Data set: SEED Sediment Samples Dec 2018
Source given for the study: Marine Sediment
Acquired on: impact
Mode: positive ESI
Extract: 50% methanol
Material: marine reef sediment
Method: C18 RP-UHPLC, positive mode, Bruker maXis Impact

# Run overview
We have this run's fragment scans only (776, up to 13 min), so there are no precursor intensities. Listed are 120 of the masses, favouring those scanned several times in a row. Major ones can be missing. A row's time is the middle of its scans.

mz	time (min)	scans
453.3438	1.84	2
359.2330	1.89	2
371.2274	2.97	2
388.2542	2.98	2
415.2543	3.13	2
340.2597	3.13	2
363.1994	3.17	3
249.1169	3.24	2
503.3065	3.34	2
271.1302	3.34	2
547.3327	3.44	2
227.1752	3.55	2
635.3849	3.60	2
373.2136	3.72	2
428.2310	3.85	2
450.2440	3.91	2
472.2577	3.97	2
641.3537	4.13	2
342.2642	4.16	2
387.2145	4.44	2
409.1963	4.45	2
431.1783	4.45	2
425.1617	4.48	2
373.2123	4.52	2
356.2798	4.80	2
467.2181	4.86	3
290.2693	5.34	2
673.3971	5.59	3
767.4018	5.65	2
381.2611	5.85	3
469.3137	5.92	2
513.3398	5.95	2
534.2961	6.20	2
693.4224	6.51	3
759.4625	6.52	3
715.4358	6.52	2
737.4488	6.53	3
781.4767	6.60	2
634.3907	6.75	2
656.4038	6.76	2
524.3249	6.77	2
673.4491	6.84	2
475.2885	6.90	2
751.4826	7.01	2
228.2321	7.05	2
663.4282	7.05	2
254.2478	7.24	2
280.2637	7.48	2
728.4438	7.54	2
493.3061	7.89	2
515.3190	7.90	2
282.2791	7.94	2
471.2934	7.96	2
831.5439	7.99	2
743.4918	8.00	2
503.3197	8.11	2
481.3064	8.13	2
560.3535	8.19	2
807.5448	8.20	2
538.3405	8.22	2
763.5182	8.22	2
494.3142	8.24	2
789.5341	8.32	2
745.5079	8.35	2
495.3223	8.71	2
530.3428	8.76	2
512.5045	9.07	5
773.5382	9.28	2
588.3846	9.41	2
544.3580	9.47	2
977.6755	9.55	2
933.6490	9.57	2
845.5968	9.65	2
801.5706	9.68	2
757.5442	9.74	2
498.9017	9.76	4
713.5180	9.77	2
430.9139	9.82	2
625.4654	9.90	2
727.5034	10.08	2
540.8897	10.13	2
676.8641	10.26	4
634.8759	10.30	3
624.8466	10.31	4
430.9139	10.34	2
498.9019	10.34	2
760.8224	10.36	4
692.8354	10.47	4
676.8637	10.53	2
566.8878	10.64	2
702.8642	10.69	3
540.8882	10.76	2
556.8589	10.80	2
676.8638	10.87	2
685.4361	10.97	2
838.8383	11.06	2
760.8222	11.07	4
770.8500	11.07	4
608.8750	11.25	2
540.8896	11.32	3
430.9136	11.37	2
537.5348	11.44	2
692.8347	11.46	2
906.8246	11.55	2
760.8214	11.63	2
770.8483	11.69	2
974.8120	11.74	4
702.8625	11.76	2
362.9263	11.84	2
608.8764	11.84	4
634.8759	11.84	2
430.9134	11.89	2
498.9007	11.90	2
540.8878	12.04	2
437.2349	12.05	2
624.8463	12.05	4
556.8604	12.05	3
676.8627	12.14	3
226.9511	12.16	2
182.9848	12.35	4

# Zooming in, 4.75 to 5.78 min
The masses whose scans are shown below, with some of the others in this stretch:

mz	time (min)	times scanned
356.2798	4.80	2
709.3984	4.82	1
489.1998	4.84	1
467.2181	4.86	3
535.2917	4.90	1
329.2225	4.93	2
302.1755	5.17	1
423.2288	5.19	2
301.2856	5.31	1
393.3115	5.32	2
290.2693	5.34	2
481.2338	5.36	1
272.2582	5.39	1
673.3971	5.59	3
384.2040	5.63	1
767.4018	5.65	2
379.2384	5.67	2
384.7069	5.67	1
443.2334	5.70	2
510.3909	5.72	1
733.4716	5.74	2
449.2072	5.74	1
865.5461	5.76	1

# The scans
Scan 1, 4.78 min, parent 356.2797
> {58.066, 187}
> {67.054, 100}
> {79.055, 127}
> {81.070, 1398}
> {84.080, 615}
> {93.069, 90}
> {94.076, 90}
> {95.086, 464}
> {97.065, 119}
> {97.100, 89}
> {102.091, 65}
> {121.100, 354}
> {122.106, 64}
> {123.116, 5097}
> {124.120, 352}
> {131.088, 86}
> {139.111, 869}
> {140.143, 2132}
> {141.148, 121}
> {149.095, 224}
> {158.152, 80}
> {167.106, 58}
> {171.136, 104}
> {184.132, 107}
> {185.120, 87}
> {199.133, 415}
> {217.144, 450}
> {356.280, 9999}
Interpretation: C20H38NO4+; most likely C20H37NO4 as [M+H]+. No structure assigned. Likely class: Fatty Acyls.
Fragment ions:
  m/z 356.280 C20H38NO4+ (precursor)
  m/z 199.133 C11H19O3+
  m/z 149.095 C10H13O+
  m/z 140.143 C9H18N+
  m/z 139.111 C9H15O+
  m/z 123.116 C9H15+
  m/z 121.100 C9H13+
  m/z 95.086 C7H11+
  m/z 84.080 C5H10N+
  m/z 81.070 C6H9+
Structure candidates for C20H37NO4 [M+H]+, most likely first:
  COC(=O)CCCCCCCCC(=O)OC1CC(C)(C)NC(C)(C)C1 (in silico) (20%)
  other (80%)

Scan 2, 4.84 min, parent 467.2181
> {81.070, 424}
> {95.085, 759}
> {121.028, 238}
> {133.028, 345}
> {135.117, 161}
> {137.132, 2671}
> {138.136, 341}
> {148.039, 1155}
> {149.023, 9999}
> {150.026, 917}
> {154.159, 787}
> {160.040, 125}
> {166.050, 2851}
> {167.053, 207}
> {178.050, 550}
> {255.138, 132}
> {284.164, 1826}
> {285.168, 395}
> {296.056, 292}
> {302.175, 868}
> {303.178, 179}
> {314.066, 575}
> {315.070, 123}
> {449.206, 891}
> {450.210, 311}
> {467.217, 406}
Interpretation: C26H31N2O6+; most likely C26H30N2O6 as [M+H]+. No structure assigned.
Fragment ions:
  m/z 467.217 C26H31N2O6+ (precursor)
  m/z 449.206 C26H29N2O5+ (H2O lost)
  m/z 314.066 C16H12NO6+
  m/z 302.175 C18H24NO3+
  m/z 284.164 C18H22NO2+
  m/z 178.050 C9H8NO3+
  m/z 166.050 C8H8NO3+
  m/z 154.159 C10H20N+
  m/z 149.023 C8H5O3+
  m/z 148.039 C8H6NO2+
  m/z 137.132 C10H17+
  m/z 95.085 C7H11+
  m/z 81.070 C6H9+

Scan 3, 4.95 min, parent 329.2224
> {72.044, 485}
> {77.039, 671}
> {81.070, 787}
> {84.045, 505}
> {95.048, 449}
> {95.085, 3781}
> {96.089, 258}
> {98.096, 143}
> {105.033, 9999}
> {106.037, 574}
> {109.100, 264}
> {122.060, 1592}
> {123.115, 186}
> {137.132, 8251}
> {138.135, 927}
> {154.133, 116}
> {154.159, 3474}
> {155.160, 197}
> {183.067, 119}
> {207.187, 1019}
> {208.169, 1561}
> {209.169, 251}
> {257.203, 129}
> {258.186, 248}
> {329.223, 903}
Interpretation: C20H29N2O2+; most likely C20H28N2O2 as [M+H]+. No structure assigned. Likely class: Benzene and substituted derivatives.
Fragment ions:
  m/z 329.223 C20H29N2O2+ (precursor)
  m/z 208.169 C13H22NO+
  m/z 154.159 C10H20N+
  m/z 137.132 C10H17+
  m/z 122.060 C7H8NO+
  m/z 105.033 C7H5O+
  m/z 95.085 C7H11+
  m/z 95.048 C6H7O+
  m/z 84.045 C4H6NO+
  m/z 81.070 C6H9+
  m/z 77.039 C6H5+
  m/z 72.044 C3H6NO+
Structure candidates for C20H28N2O2 [M+H]+, most likely first:
  C=CC(=O)NC1CC(C)(C)CC(C)(CNC(=O)c2ccccc2)C1 (in silico) (17%)
  other (83%)

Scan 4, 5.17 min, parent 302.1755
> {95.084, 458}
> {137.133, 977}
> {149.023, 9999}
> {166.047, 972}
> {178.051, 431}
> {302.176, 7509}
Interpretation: Ion formula C18H24NO3+; adduct and structure open.
Fragment ions:
  m/z 302.176 C18H24NO3+ (precursor)
  m/z 149.023 C8H5O3+
  m/z 137.133 C10H17+

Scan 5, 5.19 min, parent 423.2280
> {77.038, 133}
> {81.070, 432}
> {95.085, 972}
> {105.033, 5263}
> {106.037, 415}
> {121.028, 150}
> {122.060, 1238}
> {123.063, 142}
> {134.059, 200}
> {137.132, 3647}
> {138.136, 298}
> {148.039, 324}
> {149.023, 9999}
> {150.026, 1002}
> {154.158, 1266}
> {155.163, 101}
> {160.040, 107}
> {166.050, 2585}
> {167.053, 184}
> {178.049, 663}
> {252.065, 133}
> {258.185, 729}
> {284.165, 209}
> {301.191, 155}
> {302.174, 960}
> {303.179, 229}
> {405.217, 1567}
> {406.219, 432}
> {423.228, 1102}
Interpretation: C25H31N2O4+; most likely C25H30N2O4 as [M+H]+. No structure assigned. Likely class: Benzene and substituted derivatives.
Fragment ions:
  m/z 423.228 C25H31N2O4+ (precursor)
  m/z 405.217 C25H29N2O3+ (H2O lost)
  m/z 302.174 C18H24NO3+
  m/z 258.185 C17H24NO+
  m/z 178.049 C9H8NO3+
  m/z 166.050 C8H8NO3+
  m/z 154.158 C10H20N+
  m/z 149.023 C8H5O3+
  m/z 137.132 C10H17+
  m/z 122.060 C7H8NO+
  m/z 105.033 C7H5O+
  m/z 95.085 C7H11+
  m/z 81.070 C6H9+

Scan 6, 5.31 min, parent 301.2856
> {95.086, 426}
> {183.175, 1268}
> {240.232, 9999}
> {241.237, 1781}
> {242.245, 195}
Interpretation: Likely lauramidopropyl dimethylamine oxide, CCCCCCCCCCCC(=O)NCCC[N+](C)(C)[O-] or a close isomer (C17H36N2O2, [M+H]+).
Fragment ions:
  m/z 240.232 C15H30NO+ (C2H7NO lost)
  m/z 183.175 C12H23O+
  m/z 95.086 C7H11+

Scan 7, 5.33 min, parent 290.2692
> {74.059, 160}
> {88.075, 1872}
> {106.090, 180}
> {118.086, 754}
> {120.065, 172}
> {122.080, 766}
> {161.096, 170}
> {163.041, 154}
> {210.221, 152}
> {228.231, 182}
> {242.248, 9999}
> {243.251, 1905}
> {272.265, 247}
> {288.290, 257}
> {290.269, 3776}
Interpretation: C16H36NO3+; most likely C16H35NO3 as [M+H]+. No structure assigned. Likely class: Organonitrogen compounds.
Fragment ions:
  m/z 290.269 C16H36NO3+ (precursor)
  m/z 242.248 C15H32NO+ (CH4O2 lost)
  m/z 122.080 C4H12NO3+
  m/z 118.086 C5H12NO2+
  m/z 88.075 C4H10NO+
Structure candidates for C16H35NO3 [M+H]+, most likely first:
  N,N-bis(2-hydroxyethyl)dodecan-1-amine oxide, CCCCCCCCCCCC[N+]([O-])(CCO)CCO (46%)
  other (54%)

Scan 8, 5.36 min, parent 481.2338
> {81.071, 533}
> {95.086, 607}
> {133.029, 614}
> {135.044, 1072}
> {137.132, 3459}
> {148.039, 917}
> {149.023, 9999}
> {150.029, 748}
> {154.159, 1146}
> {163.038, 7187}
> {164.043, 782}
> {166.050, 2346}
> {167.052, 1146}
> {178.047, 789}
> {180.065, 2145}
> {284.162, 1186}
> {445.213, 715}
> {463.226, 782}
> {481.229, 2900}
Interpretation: C27H33N2O6+; most likely C27H32N2O6 as [M+H]+. No structure assigned. Likely class: Benzene and substituted derivatives.
Fragment ions:
  m/z 481.229 C27H33N2O6+ (precursor)
  m/z 445.213 C27H29N2O4+ (2 H2O lost)
  m/z 284.162 C15H24O5+•
  m/z 180.065 C9H10NO3+
  m/z 166.050 C8H8NO3+
  m/z 163.038 C9H7O3+
  m/z 154.159 C10H20N+
  m/z 149.023 C8H5O3+
  m/z 148.039 C8H6NO2+
  m/z 137.132 C10H17+
  m/z 135.044 C8H7O2+
  m/z 133.029 C8H5O2+
  m/z 95.086 C7H11+

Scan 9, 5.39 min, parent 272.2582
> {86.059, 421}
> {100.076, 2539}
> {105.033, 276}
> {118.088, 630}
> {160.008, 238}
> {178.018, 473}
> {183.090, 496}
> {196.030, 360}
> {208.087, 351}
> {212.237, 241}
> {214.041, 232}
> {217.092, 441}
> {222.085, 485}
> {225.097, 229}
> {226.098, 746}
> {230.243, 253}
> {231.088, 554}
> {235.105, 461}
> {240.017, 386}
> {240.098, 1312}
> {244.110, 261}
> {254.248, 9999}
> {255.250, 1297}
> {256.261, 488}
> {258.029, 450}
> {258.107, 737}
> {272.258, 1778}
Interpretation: Ion formula C16H34NO2+; adduct and structure open.
Fragment ions:
  m/z 272.258 C16H34NO2+ (precursor)
  m/z 254.248 C16H32NO+ (H2O lost)

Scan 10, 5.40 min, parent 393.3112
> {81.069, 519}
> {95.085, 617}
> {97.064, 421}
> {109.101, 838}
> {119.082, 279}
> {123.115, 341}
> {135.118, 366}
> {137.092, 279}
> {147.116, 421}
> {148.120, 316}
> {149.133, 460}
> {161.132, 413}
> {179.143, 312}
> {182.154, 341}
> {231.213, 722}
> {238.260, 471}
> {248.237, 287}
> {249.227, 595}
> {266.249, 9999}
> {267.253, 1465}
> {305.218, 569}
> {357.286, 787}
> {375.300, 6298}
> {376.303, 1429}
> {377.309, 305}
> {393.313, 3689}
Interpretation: Ion formula C23H41N2O3+; adduct and structure open.

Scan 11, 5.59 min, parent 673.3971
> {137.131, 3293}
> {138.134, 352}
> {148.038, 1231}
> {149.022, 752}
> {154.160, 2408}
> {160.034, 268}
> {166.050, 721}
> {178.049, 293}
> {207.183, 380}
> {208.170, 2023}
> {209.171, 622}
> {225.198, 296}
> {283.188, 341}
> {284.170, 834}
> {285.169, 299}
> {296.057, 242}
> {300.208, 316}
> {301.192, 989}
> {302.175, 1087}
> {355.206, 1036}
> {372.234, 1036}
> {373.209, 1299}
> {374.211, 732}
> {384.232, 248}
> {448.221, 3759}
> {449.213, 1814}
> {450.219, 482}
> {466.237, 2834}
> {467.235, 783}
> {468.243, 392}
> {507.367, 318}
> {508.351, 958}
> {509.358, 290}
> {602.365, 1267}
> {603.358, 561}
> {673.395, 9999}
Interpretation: Ion formula probably C39H53N4O6+.

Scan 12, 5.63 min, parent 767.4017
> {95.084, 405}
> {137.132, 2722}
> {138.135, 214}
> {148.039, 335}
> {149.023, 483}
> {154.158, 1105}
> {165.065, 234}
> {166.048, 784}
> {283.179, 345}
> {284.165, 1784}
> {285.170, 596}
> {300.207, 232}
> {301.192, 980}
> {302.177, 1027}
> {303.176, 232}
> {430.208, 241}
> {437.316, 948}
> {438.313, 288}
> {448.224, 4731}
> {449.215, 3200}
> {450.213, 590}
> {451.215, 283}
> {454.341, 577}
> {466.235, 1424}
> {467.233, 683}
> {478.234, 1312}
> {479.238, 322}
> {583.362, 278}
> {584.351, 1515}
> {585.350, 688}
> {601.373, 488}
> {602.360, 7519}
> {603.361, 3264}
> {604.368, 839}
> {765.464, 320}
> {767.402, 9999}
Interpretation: C44H55N4O8+; most likely C44H54N4O8 as [M+H]+. No structure assigned.
Fragment ions:
  m/z 767.402 C44H55N4O8+ (precursor)
  m/z 604.368 C43H46N3+
  m/z 584.351 C41H46NO2+
  m/z 478.234 C27H32N3O5+
  m/z 467.233 C30H31N2O3+
  m/z 454.341 C28H44N3O2+
  m/z 450.213 C23H32NO8+
  m/z 437.316 C28H41N2O2+
  m/z 302.177 C21H22N2+•
  m/z 283.179 C18H23N2O+
  m/z 154.158 C10H20N+
  m/z 149.023 C8H5O3+
  m/z 148.039 C8H6NO2+
  m/z 137.132 C10H17+

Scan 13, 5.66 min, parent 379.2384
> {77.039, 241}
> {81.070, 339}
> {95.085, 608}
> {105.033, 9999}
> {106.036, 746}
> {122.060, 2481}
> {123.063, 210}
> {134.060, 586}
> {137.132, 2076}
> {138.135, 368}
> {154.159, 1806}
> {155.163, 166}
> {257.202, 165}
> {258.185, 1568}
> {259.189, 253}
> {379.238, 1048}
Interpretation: Ion formula C24H31N2O2+; adduct and structure open. Likely class: Benzene and substituted derivatives.
Fragment ions:
  m/z 379.238 C24H31N2O2+ (precursor)
  m/z 258.185 C17H24NO+
  m/z 154.159 C10H20N+
  m/z 137.132 C10H17+
  m/z 134.060 C8H8NO+
  m/z 122.060 C7H8NO+
  m/z 105.033 C7H5O+
  m/z 95.085 C7H11+

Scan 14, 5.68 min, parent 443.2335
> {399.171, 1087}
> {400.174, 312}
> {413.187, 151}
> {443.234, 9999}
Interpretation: Ion formula C28H31N2O3+; adduct and structure open. Likely class: Benzopyrans.
Fragment ions:
  m/z 443.234 C28H31N2O3+ (precursor)
  m/z 413.187 C26H25N2O3+ (C2H6 lost)
  m/z 399.171 C25H23N2O3+ (C3H8 lost)

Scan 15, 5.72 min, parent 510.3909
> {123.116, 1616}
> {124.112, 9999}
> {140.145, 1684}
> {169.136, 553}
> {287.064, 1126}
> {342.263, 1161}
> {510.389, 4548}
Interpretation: Small ions: 124.112 C8H14N+, 123.116 C9H15+. Formula candidates: C28H52N3O5+, score 0.22. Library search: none.

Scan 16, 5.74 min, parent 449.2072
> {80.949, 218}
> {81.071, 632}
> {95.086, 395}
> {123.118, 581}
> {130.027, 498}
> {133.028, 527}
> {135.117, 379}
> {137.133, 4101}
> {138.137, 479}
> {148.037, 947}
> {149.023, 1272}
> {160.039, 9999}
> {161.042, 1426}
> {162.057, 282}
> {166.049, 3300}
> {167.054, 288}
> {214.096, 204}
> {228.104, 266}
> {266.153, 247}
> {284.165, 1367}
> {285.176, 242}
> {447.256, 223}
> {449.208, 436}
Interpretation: C26H29N2O5+; most likely C26H28N2O5 as [M+H]+. No structure assigned.
Fragment ions:
  m/z 449.208 C26H29N2O5+ (precursor)
  m/z 166.049 C8H8NO3+
  m/z 160.039 C9H6NO2+
  m/z 149.023 C8H5O3+
  m/z 137.133 C10H17+
  m/z 133.028 C8H5O2+

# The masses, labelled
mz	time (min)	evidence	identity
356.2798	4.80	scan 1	probably C20H37NO4 [M+H]+
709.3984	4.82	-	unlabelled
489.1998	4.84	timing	probably [M+Na]+ of the molecule that gives 467.2181 (C26H30N2O6)
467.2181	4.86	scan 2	probably C26H30N2O6 [M+H]+
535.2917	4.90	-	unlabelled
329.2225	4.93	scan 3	probably C20H28N2O2 [M+H]+
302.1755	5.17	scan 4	C18H24NO3+
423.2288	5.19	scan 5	probably C25H30N2O4 [M+H]+
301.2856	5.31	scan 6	likely lauramidopropyl dimethylamine oxide or an isomer, C17H36N2O2 [M+H]+, usually a lab contaminant
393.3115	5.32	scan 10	probably C23H41N2O3+
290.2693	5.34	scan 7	probably C16H35NO3 [M+H]+
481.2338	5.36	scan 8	probably C27H32N2O6 [M+H]+
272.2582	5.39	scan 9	C16H34NO2+
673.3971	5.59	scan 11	tentatively C39H53N4O6+
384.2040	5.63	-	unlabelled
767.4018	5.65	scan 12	probably C44H54N4O8 [M+H]+
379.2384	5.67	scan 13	C24H31N2O2+
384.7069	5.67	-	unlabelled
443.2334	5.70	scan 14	C28H31N2O3+
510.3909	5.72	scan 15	unlabelled
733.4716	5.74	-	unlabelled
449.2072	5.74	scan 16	probably C26H28N2O5 [M+H]+
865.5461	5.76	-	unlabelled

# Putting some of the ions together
- At 4.86 min, 2 masses probably come from one molecule, C26H30N2O6: 467.2181 [M+H]+ and 489.1998 [M+Na]+.